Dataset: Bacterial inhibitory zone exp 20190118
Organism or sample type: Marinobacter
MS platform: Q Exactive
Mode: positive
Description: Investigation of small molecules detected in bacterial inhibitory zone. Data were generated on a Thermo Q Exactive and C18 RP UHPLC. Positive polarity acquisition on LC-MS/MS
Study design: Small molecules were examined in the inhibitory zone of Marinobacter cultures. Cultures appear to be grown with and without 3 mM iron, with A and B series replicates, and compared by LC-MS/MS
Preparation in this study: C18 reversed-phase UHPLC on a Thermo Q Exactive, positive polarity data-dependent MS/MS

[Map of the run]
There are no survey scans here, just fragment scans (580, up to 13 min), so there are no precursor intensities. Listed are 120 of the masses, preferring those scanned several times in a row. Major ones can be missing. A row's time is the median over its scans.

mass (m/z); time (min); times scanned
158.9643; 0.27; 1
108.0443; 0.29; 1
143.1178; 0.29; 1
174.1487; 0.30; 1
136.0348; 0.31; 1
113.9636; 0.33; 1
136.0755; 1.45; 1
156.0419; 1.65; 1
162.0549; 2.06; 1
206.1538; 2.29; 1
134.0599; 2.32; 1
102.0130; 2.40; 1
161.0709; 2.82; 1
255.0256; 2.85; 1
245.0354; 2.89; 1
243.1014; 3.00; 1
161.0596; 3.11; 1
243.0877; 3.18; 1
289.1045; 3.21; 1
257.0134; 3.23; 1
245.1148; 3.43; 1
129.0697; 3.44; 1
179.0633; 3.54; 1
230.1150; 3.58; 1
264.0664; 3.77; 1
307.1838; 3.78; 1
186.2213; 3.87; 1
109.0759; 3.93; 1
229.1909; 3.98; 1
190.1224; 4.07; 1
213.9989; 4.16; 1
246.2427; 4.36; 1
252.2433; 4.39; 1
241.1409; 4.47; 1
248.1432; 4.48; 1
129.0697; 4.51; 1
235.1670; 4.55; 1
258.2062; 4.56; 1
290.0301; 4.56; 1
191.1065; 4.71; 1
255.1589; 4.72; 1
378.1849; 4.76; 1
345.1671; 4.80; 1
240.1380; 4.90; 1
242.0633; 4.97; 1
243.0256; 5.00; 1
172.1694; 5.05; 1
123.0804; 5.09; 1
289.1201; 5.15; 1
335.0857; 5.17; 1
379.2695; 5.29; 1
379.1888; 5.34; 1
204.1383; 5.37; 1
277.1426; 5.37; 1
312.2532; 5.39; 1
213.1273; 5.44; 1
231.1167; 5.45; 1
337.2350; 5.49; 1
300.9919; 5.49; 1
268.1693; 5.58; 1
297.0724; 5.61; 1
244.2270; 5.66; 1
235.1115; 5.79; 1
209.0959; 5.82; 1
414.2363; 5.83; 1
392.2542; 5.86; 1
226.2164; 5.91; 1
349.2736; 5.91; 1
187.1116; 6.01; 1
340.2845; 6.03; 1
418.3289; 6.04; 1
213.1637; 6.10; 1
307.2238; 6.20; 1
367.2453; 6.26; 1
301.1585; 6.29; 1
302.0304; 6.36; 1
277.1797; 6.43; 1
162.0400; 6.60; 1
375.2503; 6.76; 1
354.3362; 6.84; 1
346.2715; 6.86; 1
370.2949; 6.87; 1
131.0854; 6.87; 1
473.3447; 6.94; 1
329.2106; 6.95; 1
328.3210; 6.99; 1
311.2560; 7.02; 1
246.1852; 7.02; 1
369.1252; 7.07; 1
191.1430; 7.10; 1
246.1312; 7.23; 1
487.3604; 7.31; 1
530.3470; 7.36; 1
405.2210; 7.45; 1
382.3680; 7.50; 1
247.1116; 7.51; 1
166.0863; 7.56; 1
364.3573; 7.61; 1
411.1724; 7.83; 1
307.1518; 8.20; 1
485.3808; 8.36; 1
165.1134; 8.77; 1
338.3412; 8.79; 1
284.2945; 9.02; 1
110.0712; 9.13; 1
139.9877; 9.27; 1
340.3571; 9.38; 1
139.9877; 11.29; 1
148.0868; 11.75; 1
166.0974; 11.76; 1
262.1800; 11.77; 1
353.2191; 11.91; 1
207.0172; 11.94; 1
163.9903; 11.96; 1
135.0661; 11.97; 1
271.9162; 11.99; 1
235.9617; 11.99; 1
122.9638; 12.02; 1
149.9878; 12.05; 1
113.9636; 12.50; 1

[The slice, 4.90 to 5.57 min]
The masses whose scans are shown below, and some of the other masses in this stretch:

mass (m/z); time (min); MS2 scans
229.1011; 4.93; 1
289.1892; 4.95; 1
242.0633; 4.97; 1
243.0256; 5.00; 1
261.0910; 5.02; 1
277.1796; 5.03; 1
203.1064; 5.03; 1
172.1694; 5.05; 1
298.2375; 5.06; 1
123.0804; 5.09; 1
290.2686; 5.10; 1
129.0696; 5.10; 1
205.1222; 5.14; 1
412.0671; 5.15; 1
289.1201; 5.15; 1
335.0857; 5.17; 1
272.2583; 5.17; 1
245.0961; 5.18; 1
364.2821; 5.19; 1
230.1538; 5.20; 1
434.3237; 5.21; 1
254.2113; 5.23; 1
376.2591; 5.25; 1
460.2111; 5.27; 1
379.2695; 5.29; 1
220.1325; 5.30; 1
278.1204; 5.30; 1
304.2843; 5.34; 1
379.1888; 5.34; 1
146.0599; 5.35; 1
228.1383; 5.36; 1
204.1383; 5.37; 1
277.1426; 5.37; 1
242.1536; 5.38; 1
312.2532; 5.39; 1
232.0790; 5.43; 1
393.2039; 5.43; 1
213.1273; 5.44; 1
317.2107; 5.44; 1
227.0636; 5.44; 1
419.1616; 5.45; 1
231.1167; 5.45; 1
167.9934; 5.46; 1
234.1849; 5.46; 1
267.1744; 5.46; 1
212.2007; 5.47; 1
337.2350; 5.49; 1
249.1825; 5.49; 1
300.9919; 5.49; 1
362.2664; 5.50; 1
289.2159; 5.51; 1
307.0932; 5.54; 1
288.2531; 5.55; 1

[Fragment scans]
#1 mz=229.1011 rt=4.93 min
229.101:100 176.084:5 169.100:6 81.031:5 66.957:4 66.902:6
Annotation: Ion formula probably C18H13+.

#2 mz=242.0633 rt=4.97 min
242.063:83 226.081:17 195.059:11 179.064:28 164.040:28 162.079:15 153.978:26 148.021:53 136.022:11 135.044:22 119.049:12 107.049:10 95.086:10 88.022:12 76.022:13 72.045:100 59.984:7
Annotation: Tentative formulas, best first: C14H12NOS+ 0.70. If right, neutral C14H11NOS, [M+H]+. If C14H12NOS+: fragments: 148.021 C8H6NS+, 136.022 C7H6NS+, 119.049 C8H7O+, 107.049 C7H7O+, 88.022 C3H6NS+, 76.022 C2H6NS+, 72.045 C3H6NO+.

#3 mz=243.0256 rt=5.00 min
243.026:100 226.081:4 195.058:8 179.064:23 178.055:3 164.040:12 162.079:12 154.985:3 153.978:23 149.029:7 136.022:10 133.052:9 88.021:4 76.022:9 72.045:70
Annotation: Ion formula probably C9H11N2O2S2+.
Annotated peaks: 243.026: C9H11N2O2S2+ precursor | 195.058: C9H11N2OS+ | 179.064: C9H11N2S+ | 164.040: C8H8N2S+• | 162.079: C9H10N2O+• | 153.978: C6H4NS2+ | 149.029: C8H7NS+• | 136.022: C7H6NS+ | 133.052: C8H7NO+• | 88.021: C3H6NS+ | 76.022: C2H6NS+ | 72.045: C3H6NO+

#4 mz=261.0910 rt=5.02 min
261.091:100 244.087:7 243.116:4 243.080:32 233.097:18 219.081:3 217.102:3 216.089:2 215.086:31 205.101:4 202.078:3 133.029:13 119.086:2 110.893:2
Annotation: The ion is C18H13O2+.
Annotated peaks: 261.091: C18H13O2+ precursor | 243.080: C18H11O+ | 233.097: C17H13O+ | 219.081: C16H11O+ | 217.102: C17H13+ | 215.086: C17H11+ | 205.101: C16H13+ | 133.029: C8H5O2+

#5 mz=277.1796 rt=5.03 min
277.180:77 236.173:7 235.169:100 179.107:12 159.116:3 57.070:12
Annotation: Tentatively (2,6-ditert-butyl-4-formylphenyl) acetate, CC(=O)Oc1c(C(C)(C)C)cc(C=O)cc1C(C)(C)C or a related isomer (C17H24O3, [M+H]+).
Annotated peaks: 277.180: C17H25O3+ precursor | 235.169: C15H23O2+ | 179.107: C11H15O2+ | 57.070: C4H9+
Chance of each structure for C17H24O3 [M+H]+: (2,6-ditert-butyl-4-formylphenyl) acetate, CC(=O)Oc1c(C(C)(C)C)cc(C=O)cc1C(C)(C)C: 38% | (2,4-ditert-butyl-6-formylphenyl) acetate, CC(=O)Oc1c(C=O)cc(C(C)(C)C)cc1C(C)(C)C: 5% | (3,6-ditert-butyl-2-formylphenyl) acetate, CC(=O)Oc1c(C(C)(C)C)ccc(C(C)(C)C)c1C=O: 3% | CC(=O)OC=C1C=C(C(C)(C)C)C(=O)C(C(C)(C)C)=C1: 3% | other: 51%

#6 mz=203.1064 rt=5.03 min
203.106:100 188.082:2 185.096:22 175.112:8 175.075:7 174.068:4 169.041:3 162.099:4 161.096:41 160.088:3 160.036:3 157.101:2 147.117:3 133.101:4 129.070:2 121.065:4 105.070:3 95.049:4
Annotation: The ion is C13H15O2+.
Annotated peaks: 203.106: C13H15O2+ precursor | 185.096: C13H13O+ | 175.112: C12H15O+ | 175.075: C11H11O2+ | 161.096: C11H13O+ | 157.101: C12H13+ | 147.117: C11H15+ | 133.101: C10H13+ | 129.070: C10H9+ | 121.065: C8H9O+ | 105.070: C8H9+ | 95.049: C6H7O+

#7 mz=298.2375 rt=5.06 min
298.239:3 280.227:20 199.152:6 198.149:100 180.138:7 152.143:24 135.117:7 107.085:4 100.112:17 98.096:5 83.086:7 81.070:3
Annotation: The ion is C17H32NO3+.
Annotated peaks: 298.239: C17H32NO3+ precursor | 280.227: C17H30NO2+ | 198.149: C11H20NO2+ | 180.138: C11H18NO+ | 152.143: C10H18N+ | 135.117: C10H15+ | 107.085: C8H11+ | 100.112: C6H14N+ | 98.096: C6H12N+ | 83.086: C6H11+

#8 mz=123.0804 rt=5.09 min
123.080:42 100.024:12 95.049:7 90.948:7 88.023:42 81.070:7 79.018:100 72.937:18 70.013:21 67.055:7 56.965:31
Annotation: Likely formula C8H10O ([M+H]+, ion C8H11O+).

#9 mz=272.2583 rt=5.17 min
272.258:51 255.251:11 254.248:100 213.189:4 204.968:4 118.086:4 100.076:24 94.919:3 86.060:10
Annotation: Likely formula C16H33NO2 ([M+H]+, ion C16H34NO2+).
Annotated peaks: 272.258: C16H34NO2+ precursor | 254.248: C16H32NO+ | 100.076: C5H10NO+ | 86.060: C4H8NO+
Chance of each structure for C16H33NO2 [M+H]+: CCCCCCCCCCCCN1CCOC(O)C1 (in silico): 11% | other: 89%

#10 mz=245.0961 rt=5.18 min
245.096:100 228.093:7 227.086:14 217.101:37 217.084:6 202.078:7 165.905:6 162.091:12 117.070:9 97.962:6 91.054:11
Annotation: Likely formula C18H12O ([M+H]+, ion C18H13O+).
Annotated peaks: 245.096: C18H13O+ precursor | 228.093: C18H12+• | 227.086: C18H11+ | 217.101: C17H13+ | 202.078: C16H10+• | 91.054: C7H7+

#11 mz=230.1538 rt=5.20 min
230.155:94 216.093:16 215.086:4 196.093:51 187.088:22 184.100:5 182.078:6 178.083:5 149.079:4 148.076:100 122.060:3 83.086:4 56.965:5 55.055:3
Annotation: Ion formula probably C15H20NO+.
Annotated peaks: 230.155: C15H20NO+ precursor | 148.076: C9H10NO+

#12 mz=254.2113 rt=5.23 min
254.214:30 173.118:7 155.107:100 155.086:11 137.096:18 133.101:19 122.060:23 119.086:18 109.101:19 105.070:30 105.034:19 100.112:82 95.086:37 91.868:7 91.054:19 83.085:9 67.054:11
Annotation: The ion is C15H28NO2+.
Annotated peaks: 254.214: C15H28NO2+ precursor | 155.107: C9H15O2+ | 137.096: C9H13O+ | 133.101: C10H13+ | 122.060: C7H8NO+ | 119.086: C9H11+ | 109.101: C8H13+ | 105.070: C8H9+ | 105.034: C7H5O+ | 100.112: C6H14N+ | 95.086: C7H11+ | 91.054: C7H7+ | 83.085: C6H11+ | 67.054: C5H7+

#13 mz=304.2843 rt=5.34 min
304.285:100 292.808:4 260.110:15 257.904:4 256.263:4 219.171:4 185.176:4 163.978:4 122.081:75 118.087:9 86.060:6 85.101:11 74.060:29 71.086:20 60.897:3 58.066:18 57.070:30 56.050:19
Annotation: Likely formula C17H37NO3 ([M+H]+, ion C17H38NO3+).
Annotated peaks: 304.285: C17H38NO3+ precursor | 256.263: C16H34NO+ | 122.081: C4H12NO3+ | 118.087: C5H12NO2+ | 86.060: C4H8NO+ | 85.101: C6H13+ | 74.060: C3H8NO+ | 71.086: C5H11+ | 58.066: C3H8N+ | 57.070: C4H9+ | 56.050: C3H6N+
Chance of each structure for C17H37NO3 [M+H]+: N,N-bis(2-hydroxyethyl)tridecan-1-amine oxide, CCCCCCCCCCCCC[N+]([O-])(CCO)CCO: 51% | CCCCCCCCCCCC(C)[N+]([O-])(CCO)CCO (in silico): 3% | other: 46%

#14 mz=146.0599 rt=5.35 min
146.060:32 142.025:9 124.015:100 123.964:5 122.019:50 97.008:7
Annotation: The ion is C9H8NO+. Much of the strong signal is not assigned to this ion.

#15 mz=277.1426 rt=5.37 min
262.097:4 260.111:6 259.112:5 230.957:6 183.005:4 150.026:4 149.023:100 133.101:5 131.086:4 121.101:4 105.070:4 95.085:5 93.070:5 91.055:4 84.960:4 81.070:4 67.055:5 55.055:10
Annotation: Small ions: 55.055 C4H7+. Tentative formulas, best first: C16H21O4+ 0.31.

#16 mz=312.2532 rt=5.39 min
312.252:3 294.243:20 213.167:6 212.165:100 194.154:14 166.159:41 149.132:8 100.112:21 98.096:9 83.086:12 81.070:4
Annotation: Likely formula C18H33NO3 ([M+H]+, ion C18H34NO3+).
Annotated peaks: 312.252: C18H34NO3+ precursor | 294.243: C18H32NO2+ | 212.165: C12H22NO2+ | 194.154: C12H20NO+ | 166.159: C11H20N+ | 149.132: C11H17+ | 100.112: C6H14N+ | 98.096: C6H12N+ | 83.086: C6H11+ | 81.070: C6H9+
Chance of each structure for C18H33NO3 [M+H]+: O=C(O)CCCCCCCCCCC(=O)NC1CCCCC1 (in silico): 11% | other: 89%

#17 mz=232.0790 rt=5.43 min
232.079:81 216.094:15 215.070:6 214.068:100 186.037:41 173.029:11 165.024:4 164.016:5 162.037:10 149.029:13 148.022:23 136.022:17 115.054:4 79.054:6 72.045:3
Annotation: The ion is C13H14NOS+. Likely class: Benzothiazoles.
Annotated peaks: 232.079: C13H14NOS+ precursor | 214.068: C13H12NS+ | 186.037: C11H8NS+ | 173.029: C10H7NS+• | 164.016: C8H6NOS+ | 162.037: C9H8NS+ | 149.029: C8H7NS+• | 148.022: C8H6NS+ | 136.022: C7H6NS+ | 115.054: C9H7+ | 79.054: C6H7+

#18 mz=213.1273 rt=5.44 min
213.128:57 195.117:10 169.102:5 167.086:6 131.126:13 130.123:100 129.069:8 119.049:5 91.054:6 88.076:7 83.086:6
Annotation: Small ions: 167.086 C13H11+, 129.069 C10H9+, 91.054 C7H7+.

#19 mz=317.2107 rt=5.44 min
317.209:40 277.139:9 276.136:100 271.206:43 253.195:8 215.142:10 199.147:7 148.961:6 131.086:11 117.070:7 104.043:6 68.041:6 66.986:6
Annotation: Likely formula C20H28O3 ([M+H]+, ion C20H29O3+).

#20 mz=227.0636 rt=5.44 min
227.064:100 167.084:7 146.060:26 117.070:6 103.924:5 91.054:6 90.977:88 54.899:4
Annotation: Unassigned.

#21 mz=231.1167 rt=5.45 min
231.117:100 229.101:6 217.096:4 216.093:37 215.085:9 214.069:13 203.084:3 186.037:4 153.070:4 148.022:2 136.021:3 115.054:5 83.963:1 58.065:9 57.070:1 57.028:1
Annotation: The ion is C18H15+. A better scan would help confirm this.
Annotated peaks: 231.117: C18H15+ precursor | 216.093: C17H12+• | 215.085: C17H11+ | 153.070: C12H9+ | 115.054: C9H7+

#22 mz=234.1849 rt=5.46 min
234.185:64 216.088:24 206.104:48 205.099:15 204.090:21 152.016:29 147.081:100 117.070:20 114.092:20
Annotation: Likely formula C15H23NO ([M+H]+, ion C15H24NO+).
Annotated peaks: 234.185: C15H24NO+ precursor | 147.081: C10H11O+ | 117.070: C9H9+ | 114.092: C6H12NO+
Chance of each structure for C15H23NO [M+H]+: Meptazinol, CCC1(c2cccc(O)c2)CCCCN(C)C1: 18% | other: 82%

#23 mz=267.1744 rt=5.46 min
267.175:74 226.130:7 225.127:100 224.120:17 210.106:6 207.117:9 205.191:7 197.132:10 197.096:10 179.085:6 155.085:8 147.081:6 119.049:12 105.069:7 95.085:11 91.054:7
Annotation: The ion is C19H23O+.
Annotated peaks: 267.175: C19H23O+ precursor | 225.127: C16H17O+ | 224.120: C16H16O+• | 207.117: C16H15+ | 197.132: C15H17+ | 197.096: C14H13O+ | 179.085: C14H11+ | 155.085: C12H11+ | 147.081: C10H11O+ | 119.049: C8H7O+ | 105.069: C8H9+ | 95.085: C7H11+ | 91.054: C7H7+

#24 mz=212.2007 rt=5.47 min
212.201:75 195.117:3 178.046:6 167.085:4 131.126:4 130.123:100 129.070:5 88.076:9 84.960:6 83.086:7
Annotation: Ion formula probably C13H26NO+. The call may need more than this one scan.
Annotated peaks: 212.201: C13H26NO+ precursor | 130.123: C7H16NO+ | 88.076: C4H10NO+ | 83.086: C6H11+
Chance of each structure for C13H25NO [M+H]+: N-cyclohexylheptanamide, CCCCCCC(=O)NC1CCCCC1: 31% | other: 69%

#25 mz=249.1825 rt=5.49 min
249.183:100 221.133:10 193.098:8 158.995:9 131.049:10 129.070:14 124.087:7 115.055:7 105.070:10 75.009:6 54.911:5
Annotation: Ion formula probably C14H26NaO2+. This ion alone may not settle the call.

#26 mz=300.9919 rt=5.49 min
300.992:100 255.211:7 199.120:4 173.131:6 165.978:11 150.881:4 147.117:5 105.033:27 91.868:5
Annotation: Tentative formulas, best first: C10H6FN2O6S+ 0.25.

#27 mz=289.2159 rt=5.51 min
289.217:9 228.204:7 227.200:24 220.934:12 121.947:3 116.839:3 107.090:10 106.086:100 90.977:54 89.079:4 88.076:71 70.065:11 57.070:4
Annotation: Small ions: 88.076 C4H10NO+, 70.065 C4H8N+.

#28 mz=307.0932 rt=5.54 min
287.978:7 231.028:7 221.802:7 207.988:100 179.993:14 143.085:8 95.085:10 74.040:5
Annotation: Ion formula probably C15H19N2OS2+.
Annotated peaks: 207.988: C9H6NOS2+ | 179.993: C8H6NS2+ | 143.085: C11H11+ | 95.085: C7H11+
Chance of each structure for C15H18N2OS2 [M+H]+: 2-(1,3-benzothiazol-2-ylsulfanyl)-N-cyclohexylacetamide, O=C(CSc1nc2ccccc2s1)NC1CCCCC1: 46% | other: 54%

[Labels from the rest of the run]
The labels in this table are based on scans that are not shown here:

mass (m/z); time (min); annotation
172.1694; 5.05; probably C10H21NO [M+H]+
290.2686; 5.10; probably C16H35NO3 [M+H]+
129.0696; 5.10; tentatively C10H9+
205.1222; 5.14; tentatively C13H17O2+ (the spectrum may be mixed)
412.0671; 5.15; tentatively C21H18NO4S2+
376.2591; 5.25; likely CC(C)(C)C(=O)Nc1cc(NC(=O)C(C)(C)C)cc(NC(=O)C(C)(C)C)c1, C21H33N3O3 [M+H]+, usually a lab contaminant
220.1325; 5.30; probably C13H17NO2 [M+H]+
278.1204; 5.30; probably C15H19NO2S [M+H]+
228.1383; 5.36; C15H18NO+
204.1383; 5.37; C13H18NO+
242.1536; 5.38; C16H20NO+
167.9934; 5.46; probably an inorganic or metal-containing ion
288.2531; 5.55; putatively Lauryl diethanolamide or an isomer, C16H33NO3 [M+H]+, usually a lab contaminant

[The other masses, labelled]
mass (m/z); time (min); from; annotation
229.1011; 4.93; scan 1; tentatively C18H13+
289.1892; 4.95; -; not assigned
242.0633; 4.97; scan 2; not assigned
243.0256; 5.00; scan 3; tentatively C9H11N2O2S2+
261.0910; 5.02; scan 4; C18H13O2+
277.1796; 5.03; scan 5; tentatively (2,6-ditert-butyl-4-formylphenyl) acetate or an isomer, C17H24O3 [M+H]+, usually a lab contaminant
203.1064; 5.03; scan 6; C13H15O2+
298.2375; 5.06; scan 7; C17H32NO3+
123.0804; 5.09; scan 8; probably C8H10O [M+H]+
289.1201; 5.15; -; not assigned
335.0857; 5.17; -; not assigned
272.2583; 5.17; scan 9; probably C16H33NO2 [M+H]+
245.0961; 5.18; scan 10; probably C18H12O [M+H]+
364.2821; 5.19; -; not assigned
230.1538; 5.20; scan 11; tentatively C15H20NO+
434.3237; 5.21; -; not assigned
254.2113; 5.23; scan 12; C15H28NO2+
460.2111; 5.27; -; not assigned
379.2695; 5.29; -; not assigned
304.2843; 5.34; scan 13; probably C17H37NO3 [M+H]+
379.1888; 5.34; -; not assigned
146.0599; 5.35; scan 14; probably C9H8NO+ (the spectrum may be mixed)
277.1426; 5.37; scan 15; not assigned
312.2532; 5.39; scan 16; probably C18H33NO3 [M+H]+
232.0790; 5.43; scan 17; C13H14NOS+
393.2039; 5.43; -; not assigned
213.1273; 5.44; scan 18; not assigned
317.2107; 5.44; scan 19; probably C20H28O3 [M+H]+
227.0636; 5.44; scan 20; not assigned
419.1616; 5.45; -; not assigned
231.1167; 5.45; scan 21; probably C18H15+
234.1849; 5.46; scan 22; probably C15H23NO [M+H]+
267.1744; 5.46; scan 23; C19H23O+
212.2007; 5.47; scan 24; tentatively C13H26NO+
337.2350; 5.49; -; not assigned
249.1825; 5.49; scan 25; tentatively C14H26NaO2+
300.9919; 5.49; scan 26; not assigned
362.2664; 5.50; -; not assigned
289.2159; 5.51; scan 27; not assigned
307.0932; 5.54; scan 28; tentatively C15H19N2OS2+